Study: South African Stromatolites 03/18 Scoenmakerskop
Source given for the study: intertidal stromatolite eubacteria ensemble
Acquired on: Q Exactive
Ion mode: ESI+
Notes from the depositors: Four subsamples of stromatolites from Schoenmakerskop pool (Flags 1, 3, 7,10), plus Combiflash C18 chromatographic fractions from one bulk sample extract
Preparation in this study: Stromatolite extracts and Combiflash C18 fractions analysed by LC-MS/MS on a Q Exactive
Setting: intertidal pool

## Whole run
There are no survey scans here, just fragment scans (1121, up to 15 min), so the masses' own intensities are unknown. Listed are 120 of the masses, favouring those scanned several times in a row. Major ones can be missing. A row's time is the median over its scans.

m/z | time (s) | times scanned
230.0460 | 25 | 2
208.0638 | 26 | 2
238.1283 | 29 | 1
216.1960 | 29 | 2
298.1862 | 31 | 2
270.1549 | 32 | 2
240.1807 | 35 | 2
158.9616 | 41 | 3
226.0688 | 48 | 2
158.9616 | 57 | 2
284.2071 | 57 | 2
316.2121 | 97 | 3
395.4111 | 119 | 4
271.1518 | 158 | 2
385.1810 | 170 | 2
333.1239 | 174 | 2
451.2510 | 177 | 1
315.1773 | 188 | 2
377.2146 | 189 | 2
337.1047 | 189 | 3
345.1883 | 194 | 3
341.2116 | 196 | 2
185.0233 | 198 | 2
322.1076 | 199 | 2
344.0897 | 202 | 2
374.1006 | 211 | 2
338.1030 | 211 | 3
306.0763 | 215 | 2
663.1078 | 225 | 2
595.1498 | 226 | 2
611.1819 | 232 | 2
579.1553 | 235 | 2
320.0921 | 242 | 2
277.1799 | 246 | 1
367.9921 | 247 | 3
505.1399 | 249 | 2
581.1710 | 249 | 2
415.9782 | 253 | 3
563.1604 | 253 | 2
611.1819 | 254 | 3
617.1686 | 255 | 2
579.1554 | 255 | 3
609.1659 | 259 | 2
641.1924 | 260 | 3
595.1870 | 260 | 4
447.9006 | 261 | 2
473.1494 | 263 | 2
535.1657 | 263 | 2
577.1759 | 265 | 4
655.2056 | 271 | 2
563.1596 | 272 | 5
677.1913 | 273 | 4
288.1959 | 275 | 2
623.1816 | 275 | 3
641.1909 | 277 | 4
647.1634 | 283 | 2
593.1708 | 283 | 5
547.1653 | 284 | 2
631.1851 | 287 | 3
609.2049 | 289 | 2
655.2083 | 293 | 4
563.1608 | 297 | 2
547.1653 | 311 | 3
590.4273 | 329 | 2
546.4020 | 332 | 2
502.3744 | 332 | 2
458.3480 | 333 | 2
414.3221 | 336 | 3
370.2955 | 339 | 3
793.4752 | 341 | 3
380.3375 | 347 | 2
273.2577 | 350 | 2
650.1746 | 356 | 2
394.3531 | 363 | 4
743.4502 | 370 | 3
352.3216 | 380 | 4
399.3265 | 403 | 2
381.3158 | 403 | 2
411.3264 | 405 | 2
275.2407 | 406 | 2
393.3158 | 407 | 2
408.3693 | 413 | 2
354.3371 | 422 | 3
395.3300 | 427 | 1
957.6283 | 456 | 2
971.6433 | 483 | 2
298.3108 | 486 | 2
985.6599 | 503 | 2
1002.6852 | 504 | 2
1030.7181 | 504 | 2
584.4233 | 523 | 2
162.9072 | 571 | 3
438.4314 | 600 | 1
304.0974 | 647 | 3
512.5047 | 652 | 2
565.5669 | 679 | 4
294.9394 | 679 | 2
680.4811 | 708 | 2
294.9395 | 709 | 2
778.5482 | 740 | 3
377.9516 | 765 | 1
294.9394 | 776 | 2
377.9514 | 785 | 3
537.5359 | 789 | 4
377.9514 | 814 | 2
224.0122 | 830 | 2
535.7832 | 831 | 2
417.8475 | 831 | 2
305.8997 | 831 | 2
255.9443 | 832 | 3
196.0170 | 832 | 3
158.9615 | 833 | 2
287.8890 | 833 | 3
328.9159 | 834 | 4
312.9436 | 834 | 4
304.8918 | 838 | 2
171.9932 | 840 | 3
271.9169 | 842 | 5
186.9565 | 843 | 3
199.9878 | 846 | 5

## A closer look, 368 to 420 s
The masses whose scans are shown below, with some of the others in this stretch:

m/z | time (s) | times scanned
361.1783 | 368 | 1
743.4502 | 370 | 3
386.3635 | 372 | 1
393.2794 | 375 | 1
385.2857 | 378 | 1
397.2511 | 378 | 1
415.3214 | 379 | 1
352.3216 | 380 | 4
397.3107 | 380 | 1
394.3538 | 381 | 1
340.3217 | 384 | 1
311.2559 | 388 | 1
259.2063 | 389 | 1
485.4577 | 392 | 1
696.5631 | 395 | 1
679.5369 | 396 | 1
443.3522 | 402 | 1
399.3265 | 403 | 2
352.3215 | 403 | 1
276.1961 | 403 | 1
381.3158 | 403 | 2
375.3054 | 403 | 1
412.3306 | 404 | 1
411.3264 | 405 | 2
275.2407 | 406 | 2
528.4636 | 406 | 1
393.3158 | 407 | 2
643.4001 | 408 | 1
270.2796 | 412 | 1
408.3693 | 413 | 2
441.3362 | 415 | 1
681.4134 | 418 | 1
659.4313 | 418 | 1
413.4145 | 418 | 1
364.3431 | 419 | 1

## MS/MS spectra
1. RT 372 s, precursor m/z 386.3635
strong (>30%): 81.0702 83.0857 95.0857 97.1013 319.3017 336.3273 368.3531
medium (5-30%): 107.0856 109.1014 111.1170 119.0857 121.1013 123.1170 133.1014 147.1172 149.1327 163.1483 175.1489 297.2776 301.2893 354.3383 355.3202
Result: Likely formula C23H47NO3 ([M+H]+, ion C23H48NO3+). Likely class: Fatty Acyls.
Annotated peaks:
m/z 368.3531 C23H46NO2+ (loss of H2O)
m/z 355.3202 C22H43O3+ (loss of CH5N)
m/z 354.3383 C22H44NO2+ (loss of CH4O)
m/z 336.3273 C22H42NO+
m/z 301.2893 C22H37+
m/z 175.1489 C13H19+
m/z 163.1483 C12H19+
m/z 149.1327 C11H17+
m/z 147.1172 C11H15+
m/z 133.1014 C10H13+
m/z 123.1170 C9H15+
m/z 121.1013 C9H13+
m/z 119.0857 C9H11+
m/z 111.1170 C8H15+
m/z 109.1014 C8H13+
m/z 107.0856 C8H11+
m/z 97.1013 C7H13+
m/z 95.0857 C7H11+
m/z 83.0857 C6H11+
m/z 81.0702 C6H9+

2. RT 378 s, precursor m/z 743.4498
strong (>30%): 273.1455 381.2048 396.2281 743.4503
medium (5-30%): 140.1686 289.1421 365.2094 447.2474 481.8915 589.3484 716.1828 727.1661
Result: Tentative formulas, best first: C44H64NaO8+ 0.16. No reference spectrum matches.

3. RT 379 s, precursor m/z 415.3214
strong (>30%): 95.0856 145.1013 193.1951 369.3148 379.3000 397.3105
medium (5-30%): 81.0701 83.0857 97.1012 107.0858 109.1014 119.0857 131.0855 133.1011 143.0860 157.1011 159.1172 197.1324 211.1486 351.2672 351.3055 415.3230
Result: The ion is C27H43O3+. Likely class: Steroids and steroid derivatives.
Annotated peaks:
m/z 415.3230 precursor
m/z 397.3105 C27H41O2+ (loss of H2O)
m/z 379.3000 C27H39O+ (loss of 2 H2O)
m/z 369.3148 C26H41O+ (loss of CH2O2)
m/z 351.3055 C26H39+ (loss of CH2O2 + H2O)
m/z 351.2672 C25H35O+
m/z 211.1486 C16H19+
m/z 197.1324 C15H17+
m/z 193.1951 C14H25+
m/z 159.1172 C12H15+
m/z 157.1011 C12H13+
m/z 145.1013 C11H13+
m/z 143.0860 C11H11+
m/z 133.1011 C10H13+
m/z 131.0855 C10H11+
m/z 119.0857 C9H11+
m/z 109.1014 C8H13+
m/z 107.0858 C8H11+
m/z 97.1012 C7H13+
m/z 95.0856 C7H11+
m/z 83.0857 C6H11+
m/z 81.0701 C6H9+

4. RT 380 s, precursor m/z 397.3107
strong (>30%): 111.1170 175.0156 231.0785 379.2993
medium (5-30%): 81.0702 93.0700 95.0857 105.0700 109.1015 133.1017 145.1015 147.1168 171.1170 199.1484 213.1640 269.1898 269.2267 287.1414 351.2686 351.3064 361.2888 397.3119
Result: Ion formula probably C27H41O2+. Some main peaks are unassigned, so the spectrum may be mixed.

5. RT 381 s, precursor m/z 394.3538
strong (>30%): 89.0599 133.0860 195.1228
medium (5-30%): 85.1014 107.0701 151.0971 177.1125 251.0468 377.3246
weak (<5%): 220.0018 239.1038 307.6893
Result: Likely formula C21H44O5 ([M+NH4]+, ion C21H48NO5+). Likely class: Organooxygen compounds.
Candidates for C21H44O5 [M+NH4]+, with the chance of each:
0.13 2-[2-[2-(2-tridecoxyethoxy)ethoxy]ethoxy]ethanol, CCCCCCCCCCCCCOCCOCCOCCOCCO
0.06 2-[2-[2-(2-tridecan-7-yloxyethoxy)ethoxy]ethoxy]ethanol, CCCCCCC(CCCCCC)OCCOCCOCCOCCO
0.04 CCCCCCCCCCCC(C)OCCOCCOCCOCCO (in silico)
0.77 something else
Annotated peaks:
m/z 195.1228 C8H19O5+
m/z 151.0971 C6H15O4+
m/z 107.0701 C4H11O3+
m/z 85.1014 C6H13+

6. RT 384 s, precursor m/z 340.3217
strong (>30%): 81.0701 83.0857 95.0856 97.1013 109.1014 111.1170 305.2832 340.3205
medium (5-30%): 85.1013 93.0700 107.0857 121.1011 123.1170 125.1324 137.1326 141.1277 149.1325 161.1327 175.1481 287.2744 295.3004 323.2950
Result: The ion is C21H42NO2+.
Annotated peaks:
m/z 340.3205 precursor
m/z 323.2950 C21H39O2+ (loss of NH3)
m/z 305.2832 C21H37O+ (loss of H2O + NH3)
m/z 295.3004 C20H39O+ (loss of CH3NO)
m/z 287.2744 C21H35+ (loss of 2 H2O + NH3)
m/z 175.1481 C13H19+
m/z 161.1327 C12H17+
m/z 149.1325 C11H17+
m/z 141.1277 C9H17O+
m/z 137.1326 C10H17+
m/z 125.1324 C9H17+
m/z 123.1170 C9H15+
m/z 121.1011 C9H13+
m/z 111.1170 C8H15+
m/z 109.1014 C8H13+
m/z 107.0857 C8H11+
m/z 97.1013 C7H13+
m/z 95.0856 C7H11+
m/z 93.0700 C7H9+
m/z 85.1013 C6H13+
m/z 83.0857 C6H11+
m/z 81.0701 C6H9+

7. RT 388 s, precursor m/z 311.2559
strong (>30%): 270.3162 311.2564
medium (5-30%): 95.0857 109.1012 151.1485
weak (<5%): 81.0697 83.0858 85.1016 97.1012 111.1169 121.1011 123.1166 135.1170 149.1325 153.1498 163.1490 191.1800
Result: Small ions: 123.1166 C9H15+, 111.1169 C8H15+, 109.1012 C8H13+, 97.1012 C7H13+, 95.0857 C7H11+, 85.1016 C6H13+, 83.0858 C6H11+, 81.0697 C6H9+. Formula: undetermined. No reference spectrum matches.

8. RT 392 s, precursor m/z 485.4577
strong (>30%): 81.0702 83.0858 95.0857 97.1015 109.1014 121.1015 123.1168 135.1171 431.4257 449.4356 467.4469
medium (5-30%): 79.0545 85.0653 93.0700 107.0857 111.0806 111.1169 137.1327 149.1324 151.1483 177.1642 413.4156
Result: Likely formula C30H60O4 ([M+H]+, ion C30H61O4+).
Candidates for C30H60O4 [M+H]+, with the chance of each:
0.20 2-[1,2,2-tris(2-hydroxyethyl)cyclodocosyl]ethanol, OCCC1(CCO)CCCCCCCCCCCCCCCCCCCCC1(CCO)CCO
0.04 CC(O)CC(O)CCCCCCCCCCCCCCCCCCCCCCCCCC(=O)O (in silico)
0.76 something else
Annotated peaks:
m/z 467.4469 C30H59O3+ (loss of H2O)
m/z 449.4356 C30H57O2+ (loss of 2 H2O)
m/z 431.4257 C30H55O+ (loss of 3 H2O)
m/z 413.4156 C30H53+
m/z 177.1642 C13H21+
m/z 151.1483 C11H19+
m/z 149.1324 C11H17+
m/z 137.1327 C10H17+
m/z 135.1171 C10H15+
m/z 123.1168 C9H15+
m/z 121.1015 C9H13+
m/z 111.1169 C8H15+
m/z 111.0806 C7H11O+
m/z 109.1014 C8H13+
m/z 107.0857 C8H11+
m/z 97.1015 C7H13+
m/z 95.0857 C7H11+
m/z 93.0700 C7H9+
m/z 85.0653 C5H9O+
m/z 83.0858 C6H11+
m/z 81.0702 C6H9+
m/z 79.0545 C6H7+

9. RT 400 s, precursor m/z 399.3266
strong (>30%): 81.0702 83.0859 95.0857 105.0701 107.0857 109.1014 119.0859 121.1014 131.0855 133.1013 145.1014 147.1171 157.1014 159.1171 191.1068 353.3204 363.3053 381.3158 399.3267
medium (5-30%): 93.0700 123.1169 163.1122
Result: The ion is C27H43O2+. Likely class: Steroids and steroid derivatives.
Annotated peaks:
m/z 399.3267 precursor
m/z 381.3158 C27H41O+ (loss of H2O)
m/z 363.3053 C27H39+ (loss of 2 H2O)
m/z 353.3204 C26H41+ (loss of CH2O2)
m/z 191.1068 C12H15O2+
m/z 163.1122 C11H15O+
m/z 159.1171 C12H15+
m/z 157.1014 C12H13+
m/z 147.1171 C11H15+
m/z 145.1014 C11H13+
m/z 133.1013 C10H13+
m/z 131.0855 C10H11+
m/z 123.1169 C9H15+
m/z 121.1014 C9H13+
m/z 119.0859 C9H11+
m/z 109.1014 C8H13+
m/z 107.0857 C8H11+
m/z 105.0701 C8H9+
m/z 95.0857 C7H11+
m/z 93.0700 C7H9+
m/z 83.0859 C6H11+
m/z 81.0702 C6H9+

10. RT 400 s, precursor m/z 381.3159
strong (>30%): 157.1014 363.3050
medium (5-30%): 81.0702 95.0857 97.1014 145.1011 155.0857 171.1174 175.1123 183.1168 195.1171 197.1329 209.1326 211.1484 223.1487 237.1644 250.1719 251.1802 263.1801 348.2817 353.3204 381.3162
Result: The ion is C27H41O+.
Annotated peaks:
m/z 381.3162 precursor
m/z 363.3050 C27H39+ (loss of H2O)
m/z 353.3204 C26H41+ (loss of CO)
m/z 251.1802 C19H23+
m/z 250.1719 C19H22+•
m/z 237.1644 C18H21+
m/z 223.1487 C17H19+
m/z 211.1484 C16H19+
m/z 209.1326 C16H17+
m/z 197.1329 C15H17+
m/z 195.1171 C15H15+
m/z 183.1168 C14H15+
m/z 175.1123 C12H15O+
m/z 171.1174 C13H15+
m/z 157.1014 C12H13+
m/z 155.0857 C12H11+
m/z 145.1011 C11H13+
m/z 97.1014 C7H13+
m/z 95.0857 C7H11+
m/z 81.0702 C6H9+

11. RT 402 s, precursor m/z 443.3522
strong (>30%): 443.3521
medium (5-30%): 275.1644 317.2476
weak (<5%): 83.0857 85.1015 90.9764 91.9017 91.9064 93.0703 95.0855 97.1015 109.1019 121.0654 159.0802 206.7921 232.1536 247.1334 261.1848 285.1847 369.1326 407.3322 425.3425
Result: The ion is C29H47O3+.
Annotated peaks:
m/z 443.3521 precursor
m/z 425.3425 C29H45O2+ (loss of H2O)
m/z 407.3322 C29H43O+ (loss of 2 H2O)
m/z 317.2476 C21H33O2+
m/z 285.1847 C19H25O2+
m/z 275.1644 C17H23O3+
m/z 261.1848 C17H25O2+
m/z 247.1334 C15H19O3+
m/z 159.0802 C11H11O+
m/z 121.0654 C8H9O+
m/z 109.1019 C8H13+
m/z 97.1015 C7H13+
m/z 95.0855 C7H11+
m/z 93.0703 C7H9+
m/z 85.1015 C6H13+
m/z 83.0857 C6H11+

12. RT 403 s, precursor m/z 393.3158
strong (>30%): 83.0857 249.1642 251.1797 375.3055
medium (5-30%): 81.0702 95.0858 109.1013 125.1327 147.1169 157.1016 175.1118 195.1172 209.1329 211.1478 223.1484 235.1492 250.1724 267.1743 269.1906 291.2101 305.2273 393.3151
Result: The ion is C28H41O+.
Annotated peaks:
m/z 393.3151 precursor
m/z 375.3055 C28H39+ (loss of H2O)
m/z 305.2273 C23H29+ (loss of C5H12O)
m/z 291.2101 C22H27+
m/z 269.1906 C19H25O+
m/z 267.1743 C19H23O+
m/z 251.1797 C19H23+
m/z 250.1724 C19H22+•
m/z 249.1642 C19H21+
m/z 235.1492 C18H19+
m/z 223.1484 C17H19+
m/z 211.1478 C16H19+
m/z 209.1329 C16H17+
m/z 195.1172 C15H15+
m/z 175.1118 C12H15O+
m/z 157.1016 C12H13+
m/z 147.1169 C11H15+
m/z 125.1327 C9H17+
m/z 109.1013 C8H13+
m/z 95.0858 C7H11+
m/z 83.0857 C6H11+
m/z 81.0702 C6H9+

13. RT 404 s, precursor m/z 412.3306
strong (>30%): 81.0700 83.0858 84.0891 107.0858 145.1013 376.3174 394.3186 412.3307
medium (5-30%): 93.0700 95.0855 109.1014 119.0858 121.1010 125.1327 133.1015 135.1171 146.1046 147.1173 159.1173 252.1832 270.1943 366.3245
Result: Mass differences fit CH2O2 to 366.3245. Small ions: 159.1173 C12H15+, 147.1173 C11H15+, 145.1013 C11H13+, 135.1171 C10H15+, 133.1015 C10H13+, 125.1327 C9H17+, 121.1010 C9H13+, 119.0858 C9H11+, 109.1014 C8H13+, 107.0858 C8H11+, 95.0855 C7H11+, 93.0700 C7H9+, 83.0858 C6H11+, 81.0700 C6H9+. Formula: undetermined. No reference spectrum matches.

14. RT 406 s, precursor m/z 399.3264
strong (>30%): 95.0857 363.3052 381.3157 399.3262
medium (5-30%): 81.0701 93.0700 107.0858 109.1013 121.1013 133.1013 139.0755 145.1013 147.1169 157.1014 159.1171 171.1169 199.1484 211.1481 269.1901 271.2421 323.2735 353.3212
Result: The ion is C27H43O2+. Likely class: Steroids and steroid derivatives.
Annotated peaks:
m/z 399.3262 precursor
m/z 381.3157 C27H41O+ (loss of H2O)
m/z 363.3052 C27H39+ (loss of 2 H2O)
m/z 353.3212 C26H41+ (loss of CH2O2)
m/z 323.2735 C24H35+ (loss of C3H8O2)
m/z 271.2421 C20H31+
m/z 269.1901 C19H25O+
m/z 211.1481 C16H19+
m/z 199.1484 C15H19+
m/z 171.1169 C13H15+
m/z 159.1171 C12H15+
m/z 157.1014 C12H13+
m/z 147.1169 C11H15+
m/z 145.1013 C11H13+
m/z 139.0755 C8H11O2+
m/z 133.1013 C10H13+
m/z 121.1013 C9H13+
m/z 109.1013 C8H13+
m/z 107.0858 C8H11+
m/z 95.0857 C7H11+
m/z 93.0700 C7H9+
m/z 81.0701 C6H9+

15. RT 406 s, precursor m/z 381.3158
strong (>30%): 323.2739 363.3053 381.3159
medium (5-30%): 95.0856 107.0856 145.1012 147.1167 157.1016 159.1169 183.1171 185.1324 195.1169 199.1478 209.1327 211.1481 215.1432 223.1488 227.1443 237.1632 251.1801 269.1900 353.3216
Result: The ion is C27H41O+. Likely class: Steroids and steroid derivatives.
Annotated peaks:
m/z 381.3159 precursor
m/z 363.3053 C27H39+ (loss of H2O)
m/z 353.3216 C26H41+ (loss of CO)
m/z 323.2739 C24H35+ (loss of C3H6O)
m/z 269.1900 C19H25O+
m/z 251.1801 C19H23+
m/z 237.1632 C18H21+
m/z 223.1488 C17H19+
m/z 215.1432 C15H19O+
m/z 211.1481 C16H19+
m/z 209.1327 C16H17+
m/z 199.1478 C15H19+
m/z 195.1169 C15H15+
m/z 185.1324 C14H17+
m/z 183.1171 C14H15+
m/z 159.1169 C12H15+
m/z 157.1016 C12H13+
m/z 147.1167 C11H15+
m/z 145.1012 C11H13+
m/z 107.0856 C8H11+
m/z 95.0856 C7H11+

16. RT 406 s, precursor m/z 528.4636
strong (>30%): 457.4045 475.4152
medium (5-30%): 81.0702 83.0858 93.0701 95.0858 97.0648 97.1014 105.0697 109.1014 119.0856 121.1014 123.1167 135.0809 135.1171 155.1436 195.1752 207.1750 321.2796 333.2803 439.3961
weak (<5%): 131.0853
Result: Ion formula probably C31H62NO5+.
Annotated peaks:
m/z 475.4152 C31H55O3+ (loss of 2 H2O + NH3)
m/z 457.4045 C31H53O2+
m/z 207.1750 C14H23O+
m/z 195.1752 C13H23O+
m/z 155.1436 C10H19O+
m/z 135.1171 C10H15+
m/z 135.0809 C9H11O+
m/z 131.0853 C10H11+
m/z 123.1167 C9H15+
m/z 121.1014 C9H13+
m/z 119.0856 C9H11+
m/z 109.1014 C8H13+
m/z 105.0697 C8H9+
m/z 97.1014 C7H13+
m/z 97.0648 C6H9O+
m/z 95.0858 C7H11+
m/z 93.0701 C7H9+
m/z 83.0858 C6H11+
m/z 81.0702 C6H9+

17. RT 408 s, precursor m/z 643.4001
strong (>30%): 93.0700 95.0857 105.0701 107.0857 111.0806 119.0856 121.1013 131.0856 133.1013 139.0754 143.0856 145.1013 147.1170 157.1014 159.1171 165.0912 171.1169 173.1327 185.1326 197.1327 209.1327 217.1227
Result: Tentative formulas, best first: C41H55O6+ 0.73. Top candidate: [M+H]+ of C41H54O6. Assuming C41H55O6+: fragment formulas: 217.1227 C14H17O2+, 209.1327 C16H17+, 197.1327 C15H17+, 185.1326 C14H17+, 173.1327 C13H17+, 171.1169 C13H15+, 165.0912 C10H13O2+, 159.1171 C12H15+, 157.1014 C12H13+, 147.1170 C11H15+, 145.1013 C11H13+, 143.0856 C11H11+, 139.0754 C8H11O2+, 133.1013 C10H13+, 131.0856 C10H11+, 121.1013 C9H13+, 119.0856 C9H11+, 111.0806 C7H11O+, 107.0857 C8H11+, 105.0701 C8H9+, 95.0857 C7H11+, 93.0700 C7H9+. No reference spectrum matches.

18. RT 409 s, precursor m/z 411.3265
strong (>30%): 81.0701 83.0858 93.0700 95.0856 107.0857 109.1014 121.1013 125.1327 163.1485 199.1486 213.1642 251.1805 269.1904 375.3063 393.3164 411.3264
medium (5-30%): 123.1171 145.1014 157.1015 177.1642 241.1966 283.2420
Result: The ion is C28H43O2+.
Annotated peaks:
m/z 411.3264 precursor
m/z 393.3164 C28H41O+ (loss of H2O)
m/z 375.3063 C28H39+ (loss of 2 H2O)
m/z 283.2420 C21H31+
m/z 269.1904 C19H25O+
m/z 251.1805 C19H23+
m/z 213.1642 C16H21+
m/z 199.1486 C15H19+
m/z 177.1642 C13H21+
m/z 163.1485 C12H19+
m/z 157.1015 C12H13+
m/z 145.1014 C11H13+
m/z 125.1327 C9H17+
m/z 123.1171 C9H15+
m/z 121.1013 C9H13+
m/z 109.1014 C8H13+
m/z 107.0857 C8H11+
m/z 95.0856 C7H11+
m/z 93.0700 C7H9+
m/z 83.0858 C6H11+
m/z 81.0701 C6H9+

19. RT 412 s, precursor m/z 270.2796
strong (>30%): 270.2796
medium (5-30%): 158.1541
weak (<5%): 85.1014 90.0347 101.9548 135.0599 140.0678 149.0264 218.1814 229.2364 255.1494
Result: The ion is C17H36NO+.
Annotated peaks:
m/z 270.2796 precursor
m/z 158.1541 C9H20NO+
m/z 85.1014 C6H13+

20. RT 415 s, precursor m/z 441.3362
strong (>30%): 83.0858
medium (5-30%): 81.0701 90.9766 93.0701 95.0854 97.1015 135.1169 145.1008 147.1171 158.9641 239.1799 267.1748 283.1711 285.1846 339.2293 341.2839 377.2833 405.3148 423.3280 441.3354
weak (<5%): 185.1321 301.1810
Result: The ion is C29H45O3+. Likely class: Steroids and steroid derivatives.
Annotated peaks:
m/z 441.3354 precursor
m/z 405.3148 C29H41O+ (loss of 2 H2O)
m/z 377.2833 C27H37O+
m/z 341.2839 C24H37O+
m/z 301.1810 C19H25O3+
m/z 285.1846 C19H25O2+
m/z 267.1748 C19H23O+
m/z 239.1799 C18H23+
m/z 185.1321 C14H17+
m/z 147.1171 C11H15+
m/z 145.1008 C11H13+
m/z 135.1169 C10H15+
m/z 97.1015 C7H13+
m/z 95.0854 C7H11+
m/z 93.0701 C7H9+
m/z 83.0858 C6H11+
m/z 81.0701 C6H9+

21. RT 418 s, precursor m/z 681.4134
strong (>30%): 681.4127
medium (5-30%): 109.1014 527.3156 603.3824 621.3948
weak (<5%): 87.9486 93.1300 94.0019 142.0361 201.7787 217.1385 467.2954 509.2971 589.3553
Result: Likely formula C42H58O6 ([M+Na]+, ion C42H58NaO6+). Likely class: Prenol lipids.
Annotated peaks:
m/z 681.4127 precursor
m/z 621.3948 C42H53O4+
m/z 467.2954 C33H39O2+
m/z 109.1014 C8H13+

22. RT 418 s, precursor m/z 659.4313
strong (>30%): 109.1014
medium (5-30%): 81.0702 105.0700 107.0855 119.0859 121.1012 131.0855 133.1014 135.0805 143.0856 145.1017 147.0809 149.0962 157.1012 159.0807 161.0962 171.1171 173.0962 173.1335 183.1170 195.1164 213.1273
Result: Comes out with scan 21, and together they fit one molecule, C42H58O6, as [M+Na]+ there and [M+H]+ here. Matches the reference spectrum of Fucoxanthin. Formula C42H58O6, ion [M+H]+, structure CC(=O)OC1CC(C)(C)C(=C=CC(C)=CC=CC(C)=CC=CC=C(C)C=CC=C(C)C(=O)CC23OC2(C)CC(O)CC3(C)C)C(C)(O)C1. Stereochemistry is not determined. Compound class: Lipids and lipid-like molecules > Prenol lipids.
Annotated peaks:
m/z 213.1273 C15H17O+
m/z 195.1164 C15H15+
m/z 183.1170 C14H15+
m/z 173.1335 C13H17+
m/z 173.0962 C12H13O+
m/z 171.1171 C13H15+
m/z 161.0962 C11H13O+
m/z 159.0807 C11H11O+
m/z 157.1012 C12H13+
m/z 149.0962 C10H13O+
m/z 147.0809 C10H11O+
m/z 145.1017 C11H13+
m/z 143.0856 C11H11+
m/z 135.0805 C9H11O+
m/z 133.1014 C10H13+
m/z 131.0855 C10H11+
m/z 121.1012 C9H13+
m/z 119.0859 C9H11+
m/z 109.1014 C8H13+
m/z 107.0855 C8H11+
m/z 105.0700 C8H9+
m/z 81.0702 C6H9+

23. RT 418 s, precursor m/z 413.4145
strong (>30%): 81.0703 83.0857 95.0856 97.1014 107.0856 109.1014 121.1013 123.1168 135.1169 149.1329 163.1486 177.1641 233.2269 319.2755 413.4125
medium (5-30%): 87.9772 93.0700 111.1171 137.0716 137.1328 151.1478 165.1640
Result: The ion is C30H53+.
Annotated peaks:
m/z 413.4125 precursor
m/z 233.2269 C17H29+
m/z 177.1641 C13H21+
m/z 165.1640 C12H21+
m/z 163.1486 C12H19+
m/z 151.1478 C11H19+
m/z 149.1329 C11H17+
m/z 137.1328 C10H17+
m/z 135.1169 C10H15+
m/z 123.1168 C9H15+
m/z 121.1013 C9H13+
m/z 111.1171 C8H15+
m/z 109.1014 C8H13+
m/z 107.0856 C8H11+
m/z 97.1014 C7H13+
m/z 95.0856 C7H11+
m/z 93.0700 C7H9+
m/z 83.0857 C6H11+
m/z 81.0703 C6H9+

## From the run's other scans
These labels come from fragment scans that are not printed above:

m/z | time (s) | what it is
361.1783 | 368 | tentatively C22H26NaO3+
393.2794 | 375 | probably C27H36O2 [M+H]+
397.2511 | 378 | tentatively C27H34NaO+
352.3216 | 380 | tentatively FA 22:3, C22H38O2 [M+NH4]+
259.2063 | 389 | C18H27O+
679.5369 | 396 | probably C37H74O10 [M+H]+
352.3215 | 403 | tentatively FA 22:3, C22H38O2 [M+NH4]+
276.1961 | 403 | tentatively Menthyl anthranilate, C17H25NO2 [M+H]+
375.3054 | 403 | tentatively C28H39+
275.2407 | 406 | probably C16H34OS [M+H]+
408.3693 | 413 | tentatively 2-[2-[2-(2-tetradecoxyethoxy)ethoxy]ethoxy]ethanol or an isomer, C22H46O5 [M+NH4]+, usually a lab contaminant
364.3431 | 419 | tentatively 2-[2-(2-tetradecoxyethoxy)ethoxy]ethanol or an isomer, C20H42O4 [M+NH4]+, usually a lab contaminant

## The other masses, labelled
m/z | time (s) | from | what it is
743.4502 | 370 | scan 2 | unassigned
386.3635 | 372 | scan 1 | probably C23H47NO3 [M+H]+
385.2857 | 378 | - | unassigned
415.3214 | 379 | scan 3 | C27H43O3+
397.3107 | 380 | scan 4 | tentatively C27H41O2+ (the spectrum may be mixed)
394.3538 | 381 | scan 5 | probably C21H44O5 [M+NH4]+
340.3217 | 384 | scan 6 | C21H42NO2+
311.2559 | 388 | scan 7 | unassigned
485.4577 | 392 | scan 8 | probably C30H60O4 [M+H]+
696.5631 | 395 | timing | probably [M+NH4]+ of the molecule that gives 679.5369 (C37H74O10)
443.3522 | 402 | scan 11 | C29H47O3+
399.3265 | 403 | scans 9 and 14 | C27H43O2+
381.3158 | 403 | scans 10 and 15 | C27H41O+
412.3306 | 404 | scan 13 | unassigned
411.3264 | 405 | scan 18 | C28H43O2+
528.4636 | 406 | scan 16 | tentatively C31H62NO5+
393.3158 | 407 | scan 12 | C28H41O+
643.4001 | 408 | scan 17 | unassigned
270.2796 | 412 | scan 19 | C17H36NO+
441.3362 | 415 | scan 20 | C29H45O3+
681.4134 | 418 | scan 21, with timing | probably [M+Na]+ of the molecule that gives 659.4313 (putatively Fucoxanthin)
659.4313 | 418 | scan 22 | putatively Fucoxanthin, C42H58O6 [M+H]+
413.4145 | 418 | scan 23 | C30H53+

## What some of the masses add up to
- At 396 s, 2 masses probably come from one molecule, C37H74O10: 679.5369 [M+H]+ and 696.5631 [M+NH4]+.
- At 418 s, 2 masses probably come from one molecule, putatively Fucoxanthin (C42H58O6): 659.4313 [M+H]+ and 681.4134 [M+Na]+.